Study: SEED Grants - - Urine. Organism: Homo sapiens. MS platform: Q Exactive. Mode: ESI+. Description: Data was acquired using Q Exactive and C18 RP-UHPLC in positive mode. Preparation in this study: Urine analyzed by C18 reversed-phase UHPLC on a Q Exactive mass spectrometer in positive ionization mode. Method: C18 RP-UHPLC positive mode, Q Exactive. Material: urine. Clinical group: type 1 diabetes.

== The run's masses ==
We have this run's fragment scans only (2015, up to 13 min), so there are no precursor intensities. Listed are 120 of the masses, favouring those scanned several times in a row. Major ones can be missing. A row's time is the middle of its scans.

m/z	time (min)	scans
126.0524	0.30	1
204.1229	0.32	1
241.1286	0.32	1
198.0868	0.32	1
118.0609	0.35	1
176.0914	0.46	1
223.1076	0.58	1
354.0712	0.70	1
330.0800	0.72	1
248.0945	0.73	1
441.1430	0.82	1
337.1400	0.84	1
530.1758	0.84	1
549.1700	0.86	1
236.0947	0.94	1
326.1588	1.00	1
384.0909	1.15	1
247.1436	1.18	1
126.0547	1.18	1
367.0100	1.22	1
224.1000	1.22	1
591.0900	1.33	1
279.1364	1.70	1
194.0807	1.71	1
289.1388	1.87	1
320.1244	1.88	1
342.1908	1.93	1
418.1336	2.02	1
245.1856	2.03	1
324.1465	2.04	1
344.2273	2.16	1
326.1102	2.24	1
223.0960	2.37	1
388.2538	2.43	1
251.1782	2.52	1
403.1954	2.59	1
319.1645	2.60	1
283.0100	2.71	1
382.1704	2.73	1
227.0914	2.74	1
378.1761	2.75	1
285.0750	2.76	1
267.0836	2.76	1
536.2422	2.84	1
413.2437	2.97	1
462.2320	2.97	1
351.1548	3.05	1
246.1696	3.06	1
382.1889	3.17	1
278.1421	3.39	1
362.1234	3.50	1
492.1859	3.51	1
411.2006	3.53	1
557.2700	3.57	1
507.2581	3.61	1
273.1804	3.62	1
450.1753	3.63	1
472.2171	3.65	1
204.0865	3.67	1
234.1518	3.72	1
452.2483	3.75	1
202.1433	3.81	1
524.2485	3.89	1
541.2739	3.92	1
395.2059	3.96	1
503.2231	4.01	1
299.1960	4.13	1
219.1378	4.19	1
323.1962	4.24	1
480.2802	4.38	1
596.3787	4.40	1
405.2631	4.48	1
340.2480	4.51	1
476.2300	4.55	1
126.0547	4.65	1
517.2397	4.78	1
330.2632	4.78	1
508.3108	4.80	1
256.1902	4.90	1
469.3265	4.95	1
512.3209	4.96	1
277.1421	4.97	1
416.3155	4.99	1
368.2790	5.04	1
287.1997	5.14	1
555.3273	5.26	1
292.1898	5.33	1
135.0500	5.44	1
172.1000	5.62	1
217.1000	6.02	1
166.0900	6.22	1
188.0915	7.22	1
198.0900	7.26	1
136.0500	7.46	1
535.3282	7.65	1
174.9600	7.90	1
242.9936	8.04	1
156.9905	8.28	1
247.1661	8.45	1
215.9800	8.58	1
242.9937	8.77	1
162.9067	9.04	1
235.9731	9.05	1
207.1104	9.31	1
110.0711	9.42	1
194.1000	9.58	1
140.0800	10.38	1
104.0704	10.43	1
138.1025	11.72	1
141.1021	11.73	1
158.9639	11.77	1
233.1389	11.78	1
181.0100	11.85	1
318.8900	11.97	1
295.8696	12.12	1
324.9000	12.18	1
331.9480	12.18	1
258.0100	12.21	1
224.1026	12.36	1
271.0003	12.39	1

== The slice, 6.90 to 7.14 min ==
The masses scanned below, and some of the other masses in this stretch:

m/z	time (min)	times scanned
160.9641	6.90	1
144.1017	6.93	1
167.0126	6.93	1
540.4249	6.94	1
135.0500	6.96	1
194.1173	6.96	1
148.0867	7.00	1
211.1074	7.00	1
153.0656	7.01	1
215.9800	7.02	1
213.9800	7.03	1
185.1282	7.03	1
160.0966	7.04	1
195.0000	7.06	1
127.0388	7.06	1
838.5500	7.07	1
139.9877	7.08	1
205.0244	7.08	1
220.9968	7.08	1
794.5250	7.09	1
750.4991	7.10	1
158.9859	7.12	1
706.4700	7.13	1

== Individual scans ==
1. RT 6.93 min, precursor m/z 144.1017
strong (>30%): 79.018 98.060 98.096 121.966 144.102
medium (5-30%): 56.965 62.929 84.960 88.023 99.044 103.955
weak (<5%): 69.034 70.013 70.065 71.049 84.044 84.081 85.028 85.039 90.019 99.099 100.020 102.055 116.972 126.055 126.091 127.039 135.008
Ion formula C7H14NO2+; adduct and structure open.
Fragment ions: 144.102: C7H14NO2+ (precursor); 99.044: C5H7O2+; 98.096: C6H12N+; 98.060: C5H8NO+; 85.028: C4H5O2+; 79.018: C5H3O+; 70.065: C4H8N+

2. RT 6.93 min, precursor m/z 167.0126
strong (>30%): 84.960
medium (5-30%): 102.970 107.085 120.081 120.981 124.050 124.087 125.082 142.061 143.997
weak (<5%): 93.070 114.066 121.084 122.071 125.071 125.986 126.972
Reads as inorganic or metal-containing ion. A better scan would help confirm this.

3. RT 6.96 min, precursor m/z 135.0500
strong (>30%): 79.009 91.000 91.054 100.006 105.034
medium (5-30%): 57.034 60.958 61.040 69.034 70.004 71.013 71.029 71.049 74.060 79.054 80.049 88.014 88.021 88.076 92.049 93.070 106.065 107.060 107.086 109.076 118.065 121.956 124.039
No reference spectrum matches. No confident formula.

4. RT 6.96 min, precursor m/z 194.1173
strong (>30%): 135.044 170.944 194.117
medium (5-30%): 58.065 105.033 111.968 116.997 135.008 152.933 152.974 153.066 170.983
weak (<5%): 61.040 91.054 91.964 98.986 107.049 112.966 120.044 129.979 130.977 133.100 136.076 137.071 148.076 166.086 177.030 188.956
Ion formula C11H16NO2+; adduct and structure open.

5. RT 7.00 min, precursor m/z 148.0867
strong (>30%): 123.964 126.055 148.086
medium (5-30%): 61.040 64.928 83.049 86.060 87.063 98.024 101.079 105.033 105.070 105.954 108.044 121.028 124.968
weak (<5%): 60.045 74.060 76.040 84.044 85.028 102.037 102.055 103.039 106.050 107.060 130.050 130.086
Best ion formula, uncertain: C8H10N3+. Another ion of the same compound would help confirm this. Much of the strong signal is not assigned to this ion.

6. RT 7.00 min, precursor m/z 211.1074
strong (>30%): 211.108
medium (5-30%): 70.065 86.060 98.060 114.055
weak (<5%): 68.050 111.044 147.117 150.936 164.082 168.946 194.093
[M+H]+ of C10H14N2O3; a weak lead is Cyclic-Pro-hyp, O=C1C2CC(O)CN2C(=O)C2CCCN12 or something close to it. Class: Carboxylic acids and derivatives.
Fragment ions: 211.108: C10H15N2O3+ (precursor); 114.055: C5H8NO2+; 98.060: C5H8NO+; 86.060: C4H8NO+; 70.065: C4H8N+

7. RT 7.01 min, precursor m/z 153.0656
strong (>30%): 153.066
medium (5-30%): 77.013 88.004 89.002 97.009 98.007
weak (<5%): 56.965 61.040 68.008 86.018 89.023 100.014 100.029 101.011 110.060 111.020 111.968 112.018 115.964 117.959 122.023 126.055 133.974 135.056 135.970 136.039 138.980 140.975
Ion formula C7H9N2O2+; adduct and structure open.

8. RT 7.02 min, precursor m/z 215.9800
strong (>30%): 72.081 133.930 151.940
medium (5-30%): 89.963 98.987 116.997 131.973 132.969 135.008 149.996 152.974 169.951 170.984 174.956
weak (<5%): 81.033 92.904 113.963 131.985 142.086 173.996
Reads as inorganic or metal-containing ion.

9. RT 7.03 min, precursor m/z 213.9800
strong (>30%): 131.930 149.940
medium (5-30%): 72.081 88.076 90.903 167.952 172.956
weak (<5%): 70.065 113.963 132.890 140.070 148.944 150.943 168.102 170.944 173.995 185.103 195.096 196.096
Reads as inorganic or metal-containing ion.

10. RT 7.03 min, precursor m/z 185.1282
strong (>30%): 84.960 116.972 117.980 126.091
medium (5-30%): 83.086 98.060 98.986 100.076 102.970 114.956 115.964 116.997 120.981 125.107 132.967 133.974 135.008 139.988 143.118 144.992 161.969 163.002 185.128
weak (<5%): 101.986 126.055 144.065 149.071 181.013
Likely formula C9H16N2O2 ([M+H]+, ion C9H17N2O2+). Much of the strong signal is not assigned to this ion.

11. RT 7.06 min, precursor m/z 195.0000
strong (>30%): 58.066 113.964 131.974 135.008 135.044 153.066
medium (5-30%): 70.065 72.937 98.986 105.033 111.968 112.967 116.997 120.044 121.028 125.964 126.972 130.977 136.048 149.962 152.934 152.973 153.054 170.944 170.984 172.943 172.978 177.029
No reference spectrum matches. No confident formula.

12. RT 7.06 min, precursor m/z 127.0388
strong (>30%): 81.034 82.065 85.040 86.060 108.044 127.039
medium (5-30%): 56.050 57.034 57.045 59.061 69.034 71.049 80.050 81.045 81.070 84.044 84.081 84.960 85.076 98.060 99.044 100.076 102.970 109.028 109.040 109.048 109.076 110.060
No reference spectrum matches. No confident formula. Losses from the precursor: H2O to 109.028, CO to 99.044, CH2O2 to 81.034. Small ions: 109.028 C6H5O2+, 99.044 C5H7O2+, 85.040 C3H5N2O+, 81.045 C4H5N2+, 81.034 C5H5O+, 71.049 C4H7O+, 69.034 C4H5O+, 57.045 C2H5N2+, 57.034 C3H5O+.

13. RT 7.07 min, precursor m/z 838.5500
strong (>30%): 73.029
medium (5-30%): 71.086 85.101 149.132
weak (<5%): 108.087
Likely formula C42H76O15 ([M+NH4]+, ion C42H80NO15+). A better scan would help confirm this.
Fragment ions: 149.132: C11H17+; 85.101: C6H13+; 73.029: C3H5O2+; 71.086: C5H11+
Chance of each structure for C42H76O15 [M+NH4]+: CCCCCCCCCc1ccc(OCCOCCOCCOCCOCCOCCOCCOCCOCCOCCOCCOCCOCCC(=O)O)cc1 0.14; CCCCCCCCCc1ccc(OCCOCCOCCOCCOCCOCCOCCOCCOCCOCCOCCOCCOCCOC=O)cc1 (in silico) 0.09; CCCCCCCCCc1ccc(OCCOCCOCCOCCOCCOCCOCCOCCOCCOCCOCCOCCOCC(=O)OC)cc1 0.04; not listed 0.73

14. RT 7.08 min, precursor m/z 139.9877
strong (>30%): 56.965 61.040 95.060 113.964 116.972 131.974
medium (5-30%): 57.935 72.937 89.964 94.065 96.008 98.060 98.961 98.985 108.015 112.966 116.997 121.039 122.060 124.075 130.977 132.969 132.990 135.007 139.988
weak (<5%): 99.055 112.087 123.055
Reads as inorganic or metal-containing ion. A better scan would help confirm this.

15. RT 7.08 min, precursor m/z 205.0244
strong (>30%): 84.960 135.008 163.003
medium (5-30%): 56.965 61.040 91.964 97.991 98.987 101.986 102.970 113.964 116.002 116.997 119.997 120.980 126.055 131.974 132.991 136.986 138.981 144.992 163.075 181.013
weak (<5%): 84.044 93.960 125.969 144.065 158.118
Reads as inorganic or metal-containing ion.

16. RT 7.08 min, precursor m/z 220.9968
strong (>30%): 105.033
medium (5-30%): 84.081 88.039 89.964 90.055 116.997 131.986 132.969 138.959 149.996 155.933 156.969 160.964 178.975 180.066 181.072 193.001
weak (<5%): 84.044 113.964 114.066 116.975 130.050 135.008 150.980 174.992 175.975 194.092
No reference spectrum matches. No confident formula. Small ions: 88.039 C3H6NO2+.

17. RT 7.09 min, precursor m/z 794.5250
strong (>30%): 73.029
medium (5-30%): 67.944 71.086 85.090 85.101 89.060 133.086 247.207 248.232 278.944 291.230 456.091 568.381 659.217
Likely formula C40H72O14 ([M+NH4]+, ion C40H76NO14+).
Fragment ions: 291.230: C19H31O2+; 133.086: C6H13O3+; 89.060: C4H9O2+; 85.101: C6H13+; 73.029: C3H5O2+; 71.086: C5H11+
Chance of each structure for C40H72O14 [M+NH4]+: CCCCCCCCCc1ccc(OCCOCCOCCOCCOCCOCCOCCOCCOCCOCCOCCOCC(=O)OC)cc1 0.12; CCCCCCCCCc1ccc(OCCOCCOCCOCCOCCOCCOCCOCCOCCOCCOCCOCCC(=O)O)cc1 0.10; CCCCCCCCCc1ccc(OCCOCCOCCOCCOCCOCCOCCOCCOCCOCCOCCOCCOC=O)cc1 (in silico) 0.06; not listed 0.72

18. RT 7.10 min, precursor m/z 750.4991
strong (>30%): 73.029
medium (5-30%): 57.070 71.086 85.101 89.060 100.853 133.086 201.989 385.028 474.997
Likely formula C38H68O13 ([M+NH4]+, ion C38H72NO13+). Class: Phenol ethers.
Fragment ions: 133.086: C6H13O3+; 89.060: C4H9O2+; 85.101: C6H13+; 73.029: C3H5O2+; 71.086: C5H11+; 57.070: C4H9+
Chance of each structure for C38H68O13 [M+NH4]+: CCCCCCCCCc1ccc(OCCOCCOCCOCCOCCOCCOCCOCCOCCOCCOCCC(=O)O)cc1 0.13; CCCCCCCCCc1ccc(OCCOCCOCCOCCOCCOCCOCCOCCOCCOCCOCC(=O)OC)cc1 0.10; CCCCCCCCCc1ccc(OCCOCCOCCOCCOCCOCCOCCOCCOCCOCCOCCOC=O)cc1 (in silico) 0.10; not listed 0.67

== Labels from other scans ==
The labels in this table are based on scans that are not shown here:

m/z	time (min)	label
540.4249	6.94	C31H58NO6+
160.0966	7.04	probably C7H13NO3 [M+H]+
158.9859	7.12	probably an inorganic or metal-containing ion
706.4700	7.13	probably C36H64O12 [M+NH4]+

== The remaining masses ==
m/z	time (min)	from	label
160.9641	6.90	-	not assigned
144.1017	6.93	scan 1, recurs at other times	C7H14NO2+ (perhaps background, or a peak's tail)
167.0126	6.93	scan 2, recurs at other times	probably an inorganic or metal-containing ion (perhaps background, or a peak's tail)
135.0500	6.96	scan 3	not assigned
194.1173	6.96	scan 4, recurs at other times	probably C11H16NO2+ (perhaps background, or a peak's tail)
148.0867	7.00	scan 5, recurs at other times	tentatively C8H10N3+ (the spectrum may be mixed) (perhaps background, or a peak's tail)
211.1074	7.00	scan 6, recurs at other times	tentatively Cyclic-Pro-hyp or an isomer, C10H14N2O3 [M+H]+ (perhaps background, or a peak's tail)
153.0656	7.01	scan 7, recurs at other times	probably C7H9N2O2+ (perhaps background, or a peak's tail)
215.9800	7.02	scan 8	probably an inorganic or metal-containing ion
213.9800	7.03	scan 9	probably an inorganic or metal-containing ion
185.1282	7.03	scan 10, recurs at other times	probably C9H16N2O2 [M+H]+ (the spectrum may be mixed) (perhaps background, or a peak's tail)
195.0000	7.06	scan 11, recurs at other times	not assigned (perhaps background, or a peak's tail)
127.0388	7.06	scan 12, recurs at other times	not assigned (perhaps background, or a peak's tail)
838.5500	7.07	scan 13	probably C42H76O15 [M+NH4]+
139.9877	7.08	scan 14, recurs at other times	probably an inorganic or metal-containing ion (perhaps background, or a peak's tail)
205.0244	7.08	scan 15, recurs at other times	probably an inorganic or metal-containing ion (perhaps background, or a peak's tail)
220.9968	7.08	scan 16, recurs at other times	not assigned (perhaps background, or a peak's tail)
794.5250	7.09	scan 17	probably C40H72O14 [M+NH4]+
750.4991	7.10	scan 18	probably C38H68O13 [M+NH4]+